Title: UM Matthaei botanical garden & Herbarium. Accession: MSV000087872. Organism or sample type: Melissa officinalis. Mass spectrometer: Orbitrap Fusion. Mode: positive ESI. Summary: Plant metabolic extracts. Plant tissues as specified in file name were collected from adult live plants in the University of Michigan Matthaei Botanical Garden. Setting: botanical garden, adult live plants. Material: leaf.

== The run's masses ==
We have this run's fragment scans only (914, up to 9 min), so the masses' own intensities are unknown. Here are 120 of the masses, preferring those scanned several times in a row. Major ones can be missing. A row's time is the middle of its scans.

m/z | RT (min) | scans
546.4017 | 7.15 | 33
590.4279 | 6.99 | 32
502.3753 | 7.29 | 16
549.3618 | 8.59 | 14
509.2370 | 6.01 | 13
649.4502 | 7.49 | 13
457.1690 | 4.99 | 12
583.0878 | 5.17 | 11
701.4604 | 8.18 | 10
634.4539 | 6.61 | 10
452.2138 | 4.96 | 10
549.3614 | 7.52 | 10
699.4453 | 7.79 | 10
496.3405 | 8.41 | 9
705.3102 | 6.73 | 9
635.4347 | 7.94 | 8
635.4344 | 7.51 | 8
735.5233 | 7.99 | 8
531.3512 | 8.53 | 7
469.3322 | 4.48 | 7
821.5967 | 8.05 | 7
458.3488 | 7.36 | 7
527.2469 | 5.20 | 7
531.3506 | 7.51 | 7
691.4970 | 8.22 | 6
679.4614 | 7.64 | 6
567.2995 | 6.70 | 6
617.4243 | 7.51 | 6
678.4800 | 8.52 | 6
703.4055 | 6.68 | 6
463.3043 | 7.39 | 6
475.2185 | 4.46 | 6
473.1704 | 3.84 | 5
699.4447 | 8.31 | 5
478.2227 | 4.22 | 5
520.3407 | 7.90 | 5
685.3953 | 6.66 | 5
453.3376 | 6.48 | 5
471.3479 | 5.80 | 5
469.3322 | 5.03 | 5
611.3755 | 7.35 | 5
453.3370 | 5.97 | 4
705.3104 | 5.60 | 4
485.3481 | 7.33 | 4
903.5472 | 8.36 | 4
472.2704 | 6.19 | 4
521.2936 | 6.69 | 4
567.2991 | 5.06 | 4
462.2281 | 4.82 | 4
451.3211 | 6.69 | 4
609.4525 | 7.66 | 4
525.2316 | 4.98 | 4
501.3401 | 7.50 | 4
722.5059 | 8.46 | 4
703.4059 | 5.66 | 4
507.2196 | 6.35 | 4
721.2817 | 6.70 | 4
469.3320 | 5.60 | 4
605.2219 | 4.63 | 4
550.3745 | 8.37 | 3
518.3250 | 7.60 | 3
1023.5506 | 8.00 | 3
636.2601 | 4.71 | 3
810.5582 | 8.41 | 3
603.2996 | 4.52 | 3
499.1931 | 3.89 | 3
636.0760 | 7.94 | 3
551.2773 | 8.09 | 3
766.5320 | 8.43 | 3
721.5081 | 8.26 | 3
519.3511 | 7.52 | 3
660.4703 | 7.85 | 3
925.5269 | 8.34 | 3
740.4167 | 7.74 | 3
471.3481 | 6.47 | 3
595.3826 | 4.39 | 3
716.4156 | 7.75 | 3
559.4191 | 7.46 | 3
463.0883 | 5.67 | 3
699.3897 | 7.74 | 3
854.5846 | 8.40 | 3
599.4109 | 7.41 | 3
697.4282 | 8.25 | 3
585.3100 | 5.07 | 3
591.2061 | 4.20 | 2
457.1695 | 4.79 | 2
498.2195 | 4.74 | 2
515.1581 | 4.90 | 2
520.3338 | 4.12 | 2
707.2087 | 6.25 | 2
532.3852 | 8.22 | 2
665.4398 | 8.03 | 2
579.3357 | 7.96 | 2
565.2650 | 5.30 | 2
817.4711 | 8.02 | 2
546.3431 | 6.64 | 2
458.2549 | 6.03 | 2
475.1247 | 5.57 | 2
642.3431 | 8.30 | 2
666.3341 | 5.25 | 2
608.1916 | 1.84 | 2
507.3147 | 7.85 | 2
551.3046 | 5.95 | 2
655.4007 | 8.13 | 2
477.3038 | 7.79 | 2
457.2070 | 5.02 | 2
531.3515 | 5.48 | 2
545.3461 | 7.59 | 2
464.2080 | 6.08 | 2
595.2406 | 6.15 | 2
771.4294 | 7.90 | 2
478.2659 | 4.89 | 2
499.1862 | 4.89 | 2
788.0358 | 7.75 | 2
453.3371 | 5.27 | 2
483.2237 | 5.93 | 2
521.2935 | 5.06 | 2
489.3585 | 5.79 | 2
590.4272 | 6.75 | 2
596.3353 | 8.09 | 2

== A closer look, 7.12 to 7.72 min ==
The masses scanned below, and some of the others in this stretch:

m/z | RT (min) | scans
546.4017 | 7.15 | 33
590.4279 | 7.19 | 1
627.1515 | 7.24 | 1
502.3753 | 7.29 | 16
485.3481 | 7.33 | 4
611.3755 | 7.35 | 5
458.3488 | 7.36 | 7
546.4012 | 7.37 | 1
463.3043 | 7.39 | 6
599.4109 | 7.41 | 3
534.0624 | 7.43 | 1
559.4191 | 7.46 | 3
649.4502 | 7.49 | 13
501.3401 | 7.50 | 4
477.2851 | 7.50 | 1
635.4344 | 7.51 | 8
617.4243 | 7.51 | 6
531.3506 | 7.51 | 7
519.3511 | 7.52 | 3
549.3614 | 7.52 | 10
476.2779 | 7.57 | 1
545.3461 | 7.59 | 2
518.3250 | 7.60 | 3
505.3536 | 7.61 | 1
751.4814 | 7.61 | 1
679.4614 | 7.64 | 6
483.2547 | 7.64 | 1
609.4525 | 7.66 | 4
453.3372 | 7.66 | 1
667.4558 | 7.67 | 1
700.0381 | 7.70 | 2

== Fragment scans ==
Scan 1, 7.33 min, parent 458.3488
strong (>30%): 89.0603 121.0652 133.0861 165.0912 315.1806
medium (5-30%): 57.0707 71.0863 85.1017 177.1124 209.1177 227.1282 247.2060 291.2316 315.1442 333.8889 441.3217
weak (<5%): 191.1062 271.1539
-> Ion C25H48NO6+, likely [M+NH4]+ of C25H44O6; structure open. Class: Benzene and substituted derivatives.
Fragment ions: 441.3217 = C25H45O6+ (loss of NH3); 315.1806 = C16H27O6+ (loss of C9H21N); 271.1539 = C14H23O5+ (loss of C11H25NO); 247.2060 = C17H27O+; 227.1282 = C12H19O4+; 209.1177 = C12H17O3+; 191.1062 = C12H15O2+; 165.0912 = C10H13O2+; 121.0652 = C8H9O+; 85.1017 = C6H13+; 71.0863 = C5H11+; 57.0707 = C4H9+
Structure candidates for C25H44O6 [M+NH4]+, most likely first: CCCCCCC(C)(C)c1ccc(OCCOCCOCCOCCOCCO)cc1: 28%; CCCCCCCCCc1ccc(OCCOCCOCCOCCOCCO)cc1: 14%; something else: 58%

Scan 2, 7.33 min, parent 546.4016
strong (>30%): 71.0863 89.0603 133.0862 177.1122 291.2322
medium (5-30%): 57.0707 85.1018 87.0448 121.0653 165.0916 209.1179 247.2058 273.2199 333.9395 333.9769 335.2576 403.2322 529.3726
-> Tentatively CCCCCCCCCc1ccc(OCCOCCOCCOCCOCCOCCOCCO)cc1 or a related isomer (C29H52O8, [M+NH4]+). Class: Benzene and substituted derivatives.
Fragment ions: 529.3726 = C29H53O8+ (loss of NH3); 403.2322 = C20H35O8+ (loss of C9H21N); 291.2322 = C19H31O2+; 247.2058 = C17H27O+; 209.1179 = C12H17O3+; 165.0916 = C10H13O2+; 121.0653 = C8H9O+; 87.0448 = C4H7O2+; 85.1018 = C6H13+; 71.0863 = C5H11+; 57.0707 = C4H9+
Structure candidates for C29H52O8 [M+NH4]+, most likely first: CCCCCCCCCc1ccc(OCCOCCOCCOCCOCCOCCOCCO)cc1: 22%; CCCCCCC(C)(C)c1ccc(OCCOCCOCCOCCOCCOCCOCCO)cc1: 18%; something else: 60%

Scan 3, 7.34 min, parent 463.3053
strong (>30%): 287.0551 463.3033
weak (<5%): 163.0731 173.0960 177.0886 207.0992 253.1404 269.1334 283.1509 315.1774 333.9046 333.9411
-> Elutes with scan 1, and the two masses fit one molecule, C25H44O6, as [M+NH4]+ there and [M+Na]+ here. The ion is then C25H44NaO6+.

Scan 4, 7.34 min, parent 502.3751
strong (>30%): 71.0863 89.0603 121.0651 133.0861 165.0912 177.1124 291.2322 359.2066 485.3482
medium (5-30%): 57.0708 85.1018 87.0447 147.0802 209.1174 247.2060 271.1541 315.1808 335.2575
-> Ion C27H52NO7+, likely [M+NH4]+ of C27H48O7; structure open. Class: Benzene and substituted derivatives.
Fragment ions: 485.3482 = C27H49O7+ (loss of NH3); 359.2066 = C18H31O7+ (loss of C9H21N); 315.1808 = C16H27O6+ (loss of C11H25NO); 271.1541 = C14H23O5+; 247.2060 = C17H27O+; 209.1174 = C12H17O3+; 165.0912 = C10H13O2+; 147.0802 = C10H11O+; 121.0651 = C8H9O+; 87.0447 = C4H7O2+; 85.1018 = C6H13+; 71.0863 = C5H11+; 57.0708 = C4H9+
Structure candidates for C27H48O7 [M+NH4]+, most likely first: CCCCCCC(C)(C)c1ccc(OCCOCCOCCOCCOCCOCCO)cc1: 21%; CCCCCCCCCc1ccc(OCCOCCOCCOCCOCCOCCO)cc1: 14%; something else: 65%

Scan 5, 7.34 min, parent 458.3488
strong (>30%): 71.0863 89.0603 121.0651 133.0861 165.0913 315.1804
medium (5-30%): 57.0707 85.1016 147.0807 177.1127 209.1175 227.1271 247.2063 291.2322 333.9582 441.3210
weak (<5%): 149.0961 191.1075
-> Ion C25H48NO6+, likely [M+NH4]+ of C25H44O6; structure open. Class: Benzene and substituted derivatives.
Fragment ions: 441.3210 = C25H45O6+ (loss of NH3); 315.1804 = C16H27O6+ (loss of C9H21N); 247.2063 = C17H27O+; 227.1271 = C12H19O4+; 209.1175 = C12H17O3+; 165.0913 = C10H13O2+; 147.0807 = C10H11O+; 121.0651 = C8H9O+; 85.1016 = C6H13+; 71.0863 = C5H11+; 57.0707 = C4H9+
Structure candidates for C25H44O6 [M+NH4]+, most likely first: CCCCCCC(C)(C)c1ccc(OCCOCCOCCOCCOCCO)cc1: 28%; CCCCCCCCCc1ccc(OCCOCCOCCOCCOCCO)cc1: 14%; something else: 58%

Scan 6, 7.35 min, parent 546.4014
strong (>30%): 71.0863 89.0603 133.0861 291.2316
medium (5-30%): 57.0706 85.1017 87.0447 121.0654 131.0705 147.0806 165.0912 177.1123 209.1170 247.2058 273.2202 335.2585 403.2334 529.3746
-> Tentatively CCCCCCCCCc1ccc(OCCOCCOCCOCCOCCOCCOCCO)cc1 or a related isomer (C29H52O8, [M+NH4]+). Class: Benzene and substituted derivatives.
Fragment ions: 529.3746 = C29H53O8+ (loss of NH3); 403.2334 = C20H35O8+ (loss of C9H21N); 291.2316 = C19H31O2+; 273.2202 = C19H29O+; 247.2058 = C17H27O+; 209.1170 = C12H17O3+; 165.0912 = C10H13O2+; 147.0806 = C10H11O+; 131.0705 = C6H11O3+; 121.0654 = C8H9O+; 87.0447 = C4H7O2+; 85.1017 = C6H13+; 71.0863 = C5H11+; 57.0706 = C4H9+
Structure candidates for C29H52O8 [M+NH4]+, most likely first: CCCCCCCCCc1ccc(OCCOCCOCCOCCOCCOCCOCCO)cc1: 22%; CCCCCCC(C)(C)c1ccc(OCCOCCOCCOCCOCCOCCOCCO)cc1: 18%; something else: 60%

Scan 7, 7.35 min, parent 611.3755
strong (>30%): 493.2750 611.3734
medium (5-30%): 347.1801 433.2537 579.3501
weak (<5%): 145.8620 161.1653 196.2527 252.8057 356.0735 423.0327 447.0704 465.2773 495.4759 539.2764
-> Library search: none. Tentative formulas, best first: C40H51O5+ 0.08. Mass differences fit CH4O to 579.3501.

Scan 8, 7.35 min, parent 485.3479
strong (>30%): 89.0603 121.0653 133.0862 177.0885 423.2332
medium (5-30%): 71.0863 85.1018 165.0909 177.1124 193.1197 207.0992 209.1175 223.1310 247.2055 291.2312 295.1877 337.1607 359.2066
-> Comes out with scan 4, and the two masses fit one molecule, C27H48O7, as [M+NH4]+ there and [M+H]+ here. So this ion is probably C27H49O7+.
Fragment ions: 359.2066 = C18H31O7+ (loss of C9H18); 291.2312 = C19H31O2+ (loss of C8H18O5); 247.2055 = C17H27O+; 209.1175 = C12H17O3+; 165.0909 = C10H13O2+; 121.0653 = C8H9O+; 85.1018 = C6H13+; 71.0863 = C5H11+

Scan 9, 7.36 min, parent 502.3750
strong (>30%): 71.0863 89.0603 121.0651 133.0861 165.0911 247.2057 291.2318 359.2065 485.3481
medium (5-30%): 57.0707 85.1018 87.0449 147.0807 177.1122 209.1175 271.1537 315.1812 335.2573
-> Ion C27H52NO7+, likely [M+NH4]+ of C27H48O7; structure open. Class: Benzene and substituted derivatives.
Fragment ions: 485.3481 = C27H49O7+ (loss of NH3); 359.2065 = C18H31O7+ (loss of C9H21N); 315.1812 = C16H27O6+ (loss of C11H25NO); 271.1537 = C14H23O5+; 247.2057 = C17H27O+; 209.1175 = C12H17O3+; 165.0911 = C10H13O2+; 147.0807 = C10H11O+; 121.0651 = C8H9O+; 87.0449 = C4H7O2+; 85.1018 = C6H13+; 71.0863 = C5H11+; 57.0707 = C4H9+
Structure candidates for C27H48O7 [M+NH4]+, most likely first: CCCCCCC(C)(C)c1ccc(OCCOCCOCCOCCOCCOCCO)cc1: 21%; CCCCCCCCCc1ccc(OCCOCCOCCOCCOCCOCCO)cc1: 14%; something else: 65%

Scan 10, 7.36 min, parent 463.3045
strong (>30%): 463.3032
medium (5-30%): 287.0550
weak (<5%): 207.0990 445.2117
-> Appears at about the same time as scan 1, and together they fit one molecule, C25H44O6, as [M+NH4]+ there and [M+Na]+ here. That would make the ion C25H44NaO6+.

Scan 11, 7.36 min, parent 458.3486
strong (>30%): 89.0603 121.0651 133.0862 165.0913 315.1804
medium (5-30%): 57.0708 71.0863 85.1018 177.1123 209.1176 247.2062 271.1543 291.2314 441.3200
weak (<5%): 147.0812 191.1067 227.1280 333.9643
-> Ion C25H48NO6+, likely [M+NH4]+ of C25H44O6; structure open. Class: Benzene and substituted derivatives.
Fragment ions: 441.3200 = C25H45O6+ (loss of NH3); 315.1804 = C16H27O6+ (loss of C9H21N); 271.1543 = C14H23O5+ (loss of C11H25NO); 247.2062 = C17H27O+; 227.1280 = C12H19O4+; 209.1176 = C12H17O3+; 165.0913 = C10H13O2+; 147.0812 = C10H11O+; 121.0651 = C8H9O+; 85.1018 = C6H13+; 71.0863 = C5H11+; 57.0708 = C4H9+
Structure candidates for C25H44O6 [M+NH4]+, most likely first: CCCCCCC(C)(C)c1ccc(OCCOCCOCCOCCOCCO)cc1: 28%; CCCCCCCCCc1ccc(OCCOCCOCCOCCOCCO)cc1: 14%; something else: 58%

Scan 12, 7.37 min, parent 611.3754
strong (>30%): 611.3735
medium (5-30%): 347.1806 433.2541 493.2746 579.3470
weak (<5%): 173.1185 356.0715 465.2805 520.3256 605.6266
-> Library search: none. Tentative formulas, best first: C28H55N2O12+ 0.11.

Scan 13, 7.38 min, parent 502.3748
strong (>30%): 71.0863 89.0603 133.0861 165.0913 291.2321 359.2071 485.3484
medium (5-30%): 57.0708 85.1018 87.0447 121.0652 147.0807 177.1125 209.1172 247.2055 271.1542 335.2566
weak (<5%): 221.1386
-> Ion C27H52NO7+, likely [M+NH4]+ of C27H48O7; structure open. Class: Benzene and substituted derivatives.
Fragment ions: 485.3484 = C27H49O7+ (loss of NH3); 359.2071 = C18H31O7+ (loss of C9H21N); 271.1542 = C14H23O5+; 247.2055 = C17H27O+; 209.1172 = C12H17O3+; 165.0913 = C10H13O2+; 147.0807 = C10H11O+; 121.0652 = C8H9O+; 87.0447 = C4H7O2+; 85.1018 = C6H13+; 71.0863 = C5H11+; 57.0708 = C4H9+
Structure candidates for C27H48O7 [M+NH4]+, most likely first: CCCCCCC(C)(C)c1ccc(OCCOCCOCCOCCOCCOCCO)cc1: 21%; CCCCCCCCCc1ccc(OCCOCCOCCOCCOCCOCCO)cc1: 14%; something else: 65%

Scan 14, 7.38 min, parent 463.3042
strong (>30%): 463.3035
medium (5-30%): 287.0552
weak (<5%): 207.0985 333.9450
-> Comes out with scan 1, and the two masses fit one molecule, C25H44O6, as [M+NH4]+ there and [M+Na]+ here. That would make the ion C25H44NaO6+.

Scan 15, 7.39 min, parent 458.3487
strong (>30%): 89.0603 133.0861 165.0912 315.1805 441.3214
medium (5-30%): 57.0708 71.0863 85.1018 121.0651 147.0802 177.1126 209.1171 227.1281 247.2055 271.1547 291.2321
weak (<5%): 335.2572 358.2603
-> Ion C25H48NO6+, likely [M+NH4]+ of C25H44O6; structure open. Class: Benzene and substituted derivatives.
Fragment ions: 441.3214 = C25H45O6+ (loss of NH3); 315.1805 = C16H27O6+ (loss of C9H21N); 271.1547 = C14H23O5+ (loss of C11H25NO); 247.2055 = C17H27O+; 227.1281 = C12H19O4+; 209.1171 = C12H17O3+; 165.0912 = C10H13O2+; 147.0802 = C10H11O+; 121.0651 = C8H9O+; 85.1018 = C6H13+; 71.0863 = C5H11+; 57.0708 = C4H9+
Structure candidates for C25H44O6 [M+NH4]+, most likely first: CCCCCCC(C)(C)c1ccc(OCCOCCOCCOCCOCCO)cc1: 28%; CCCCCCCCCc1ccc(OCCOCCOCCOCCOCCO)cc1: 14%; something else: 58%

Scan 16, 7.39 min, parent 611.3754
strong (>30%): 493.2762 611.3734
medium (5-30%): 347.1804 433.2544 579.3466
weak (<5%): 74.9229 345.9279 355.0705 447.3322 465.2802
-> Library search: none. Tentative formulas, best first: C28H55N2O12+ 0.17; C40H51O5+ 0.11.

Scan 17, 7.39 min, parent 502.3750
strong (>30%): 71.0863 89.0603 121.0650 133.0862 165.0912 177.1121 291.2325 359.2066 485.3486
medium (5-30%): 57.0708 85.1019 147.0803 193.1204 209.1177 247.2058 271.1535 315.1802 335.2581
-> Ion C27H52NO7+, likely [M+NH4]+ of C27H48O7; structure open. Class: Benzene and substituted derivatives.
Fragment ions: 485.3486 = C27H49O7+ (loss of NH3); 359.2066 = C18H31O7+ (loss of C9H21N); 315.1802 = C16H27O6+ (loss of C11H25NO); 271.1535 = C14H23O5+; 247.2058 = C17H27O+; 209.1177 = C12H17O3+; 165.0912 = C10H13O2+; 147.0803 = C10H11O+; 121.0650 = C8H9O+; 85.1019 = C6H13+; 71.0863 = C5H11+; 57.0708 = C4H9+
Structure candidates for C27H48O7 [M+NH4]+, most likely first: CCCCCCC(C)(C)c1ccc(OCCOCCOCCOCCOCCOCCO)cc1: 21%; CCCCCCCCCc1ccc(OCCOCCOCCOCCOCCOCCO)cc1: 14%; something else: 65%

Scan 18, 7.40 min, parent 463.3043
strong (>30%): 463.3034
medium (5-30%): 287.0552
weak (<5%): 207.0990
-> Appears at about the same time as scan 1, and the two masses fit one molecule, C25H44O6, as [M+NH4]+ there and [M+Na]+ here. That would make the ion C25H44NaO6+.

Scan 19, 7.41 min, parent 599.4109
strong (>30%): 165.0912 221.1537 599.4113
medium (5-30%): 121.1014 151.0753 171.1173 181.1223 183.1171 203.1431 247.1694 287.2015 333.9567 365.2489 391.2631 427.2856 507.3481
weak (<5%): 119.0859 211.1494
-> Tentative composition C40H55O4+. Class: Prenol lipids.
Fragment ions: 599.4113 = precursor; 507.3481 = C33H47O4+ (loss of C7H8); 427.2856 = C27H39O4+ (loss of C13H16); 391.2631 = C27H35O2+; 365.2489 = C25H33O2+; 287.2015 = C19H27O2+; 247.1694 = C16H23O2+; 221.1537 = C14H21O2+; 211.1494 = C16H19+; 203.1431 = C14H19O+; 183.1171 = C14H15+; 181.1223 = C11H17O2+; 171.1173 = C13H15+; 165.0912 = C10H13O2+; 151.0753 = C9H11O2+; 121.1014 = C9H13+; 119.0859 = C9H11+

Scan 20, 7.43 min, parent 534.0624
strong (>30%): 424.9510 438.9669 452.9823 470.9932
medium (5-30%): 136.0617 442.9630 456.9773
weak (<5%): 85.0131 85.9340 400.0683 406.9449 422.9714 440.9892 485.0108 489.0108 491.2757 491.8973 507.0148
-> Likely inorganic or metal-containing ion.

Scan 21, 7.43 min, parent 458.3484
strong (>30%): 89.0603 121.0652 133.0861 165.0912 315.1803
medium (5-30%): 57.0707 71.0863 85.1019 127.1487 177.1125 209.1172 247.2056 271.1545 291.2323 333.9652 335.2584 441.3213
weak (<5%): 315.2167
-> Ion C25H48NO6+, likely [M+NH4]+ of C25H44O6; structure open. Class: Benzene and substituted derivatives.
Fragment ions: 441.3213 = C25H45O6+ (loss of NH3); 315.2167 = C17H31O5+ (loss of C8H17NO); 315.1803 = C16H27O6+ (loss of C9H21N); 271.1545 = C14H23O5+ (loss of C11H25NO); 247.2056 = C17H27O+; 209.1172 = C12H17O3+; 165.0912 = C10H13O2+; 127.1487 = C9H19+; 121.0652 = C8H9O+; 85.1019 = C6H13+; 71.0863 = C5H11+; 57.0707 = C4H9+
Structure candidates for C25H44O6 [M+NH4]+, most likely first: CCCCCCC(C)(C)c1ccc(OCCOCCOCCOCCOCCO)cc1: 28%; CCCCCCCCCc1ccc(OCCOCCOCCOCCOCCO)cc1: 14%; something else: 58%

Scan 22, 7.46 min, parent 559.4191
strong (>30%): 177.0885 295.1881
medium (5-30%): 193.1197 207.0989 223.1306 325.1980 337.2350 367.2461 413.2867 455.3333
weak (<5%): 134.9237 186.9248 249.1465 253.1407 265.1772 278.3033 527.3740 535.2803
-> Tentative composition C27H55N6O6+.
Fragment ions: 455.3333 = C22H43N6O4+ (loss of C5H12O2); 413.2867 = C19H37N6O4+ (loss of C8H18O2); 337.2350 = C15H33N2O6+; 223.1306 = C9H15N6O+; 207.0989 = C8H11N6O+; 193.1197 = C8H13N6+; 177.0885 = C7H9N6+
Structure candidates for C27H54N6O6 [M+H]+, most likely first: CC(C)OCN(COC(C)C)c1nc(N(COC(C)C)COC(C)C)nc(N(COC(C)C)COC(C)C)n1: 45%; something else: 55%

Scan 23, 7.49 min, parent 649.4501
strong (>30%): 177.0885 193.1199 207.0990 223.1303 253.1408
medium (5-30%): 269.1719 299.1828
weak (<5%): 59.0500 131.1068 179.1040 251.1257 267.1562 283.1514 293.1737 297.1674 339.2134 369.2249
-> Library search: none. Tentative formulas, best first: C32H66NaO11+ 0.18.

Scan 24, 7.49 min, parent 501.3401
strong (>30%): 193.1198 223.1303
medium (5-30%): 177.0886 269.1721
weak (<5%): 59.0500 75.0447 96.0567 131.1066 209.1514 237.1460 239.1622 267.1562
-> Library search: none. Tentative formulas, best first: C25H50NaO8+ 0.24.

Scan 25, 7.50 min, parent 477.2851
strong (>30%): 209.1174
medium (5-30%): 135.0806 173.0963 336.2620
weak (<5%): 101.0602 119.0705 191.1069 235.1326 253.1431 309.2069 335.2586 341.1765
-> Likely CCCCOCCOCC(O)COc1ccc(C(C)(C)c2ccc(OCC(O)CO)cc2)cc1 (C27H40O7, [M+H]+). Class: Benzene and substituted derivatives.
Fragment ions: 309.2069 = C18H29O4+ (loss of C9H12O3); 209.1174 = C12H17O3+ (*C(C)(C)c1ccc(OCC(O)CO)cc1); 173.0963 = C12H13O+; 135.0806 = C9H11O+
Structure candidates for C27H40O7 [M+H]+, most likely first: CCCCOCCOCC(O)COc1ccc(C(C)(C)c2ccc(OCC(O)CO)cc2)cc1: 73%; something else: 27%

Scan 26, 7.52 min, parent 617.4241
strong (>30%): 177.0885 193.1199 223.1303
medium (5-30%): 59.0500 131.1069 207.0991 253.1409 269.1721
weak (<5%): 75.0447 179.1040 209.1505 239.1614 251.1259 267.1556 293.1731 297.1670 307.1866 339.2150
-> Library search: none. Tentative formulas, best first: C31H62NaO10+ 0.21. Fragments with one fitting formula: 131.1069 C7H15O2+, 59.0500 C3H7O+.

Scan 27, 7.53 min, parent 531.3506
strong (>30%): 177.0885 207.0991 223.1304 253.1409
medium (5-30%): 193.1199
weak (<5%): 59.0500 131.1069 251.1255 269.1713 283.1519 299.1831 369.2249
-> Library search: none. Tentative formulas, best first: C26H52NaO9+ 0.30.

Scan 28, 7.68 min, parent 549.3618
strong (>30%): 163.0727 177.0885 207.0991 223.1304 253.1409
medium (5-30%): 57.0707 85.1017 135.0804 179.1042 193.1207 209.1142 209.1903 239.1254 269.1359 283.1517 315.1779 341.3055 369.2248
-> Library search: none. Formula: undetermined. Fragments with one fitting formula: 85.1017 C6H13+, 57.0707 C4H9+.

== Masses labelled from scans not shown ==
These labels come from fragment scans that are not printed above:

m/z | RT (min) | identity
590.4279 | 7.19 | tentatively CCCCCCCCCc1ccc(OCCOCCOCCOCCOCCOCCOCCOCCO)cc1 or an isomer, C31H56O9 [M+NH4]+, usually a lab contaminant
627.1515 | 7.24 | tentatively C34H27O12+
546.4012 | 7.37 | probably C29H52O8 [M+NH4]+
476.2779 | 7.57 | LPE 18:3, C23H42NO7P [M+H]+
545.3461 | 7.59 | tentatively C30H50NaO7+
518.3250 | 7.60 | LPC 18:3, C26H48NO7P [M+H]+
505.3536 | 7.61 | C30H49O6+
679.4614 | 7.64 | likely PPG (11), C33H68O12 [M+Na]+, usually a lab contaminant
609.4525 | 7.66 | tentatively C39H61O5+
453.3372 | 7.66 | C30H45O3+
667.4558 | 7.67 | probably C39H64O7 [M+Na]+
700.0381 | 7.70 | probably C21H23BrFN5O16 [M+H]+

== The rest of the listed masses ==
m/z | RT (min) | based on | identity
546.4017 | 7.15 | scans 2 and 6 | tentatively CCCCCCCCCc1ccc(OCCOCCOCCOCCOCCOCCOCCO)cc1 or an isomer, C29H52O8 [M+NH4]+, usually a lab contaminant
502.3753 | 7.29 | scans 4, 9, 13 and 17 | probably C27H48O7 [M+NH4]+
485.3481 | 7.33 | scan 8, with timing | probably [M+H]+ of the molecule that gives 502.3753 (C27H48O7)
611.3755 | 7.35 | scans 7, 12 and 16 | unlabelled
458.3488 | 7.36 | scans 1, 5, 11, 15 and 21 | probably C25H44O6 [M+NH4]+
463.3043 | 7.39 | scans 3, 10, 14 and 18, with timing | probably [M+Na]+ of the molecule that gives 458.3488 (C25H44O6)
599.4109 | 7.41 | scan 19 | tentatively C40H55O4+
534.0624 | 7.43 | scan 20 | probably an inorganic or metal-containing ion
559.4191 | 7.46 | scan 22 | tentatively C27H55N6O6+
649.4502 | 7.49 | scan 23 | unlabelled
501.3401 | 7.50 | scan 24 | unlabelled
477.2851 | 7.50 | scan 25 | likely CCCCOCCOCC(O)COc1ccc(C(C)(C)c2ccc(OCC(O)CO)cc2)cc1, C27H40O7 [M+H]+, usually a lab contaminant
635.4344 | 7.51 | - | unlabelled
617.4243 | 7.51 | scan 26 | unlabelled
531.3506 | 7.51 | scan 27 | unlabelled
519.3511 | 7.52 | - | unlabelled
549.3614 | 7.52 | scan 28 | unlabelled
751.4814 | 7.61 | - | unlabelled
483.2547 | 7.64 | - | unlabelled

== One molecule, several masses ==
- At 7.29 min, 2 masses probably come from one molecule, C27H48O7: 502.3753 [M+NH4]+ and 485.3481 [M+H]+.
- At 7.36 min, 2 masses probably come from one molecule, C25H44O6: 458.3488 [M+NH4]+ and 463.3043 [M+Na]+.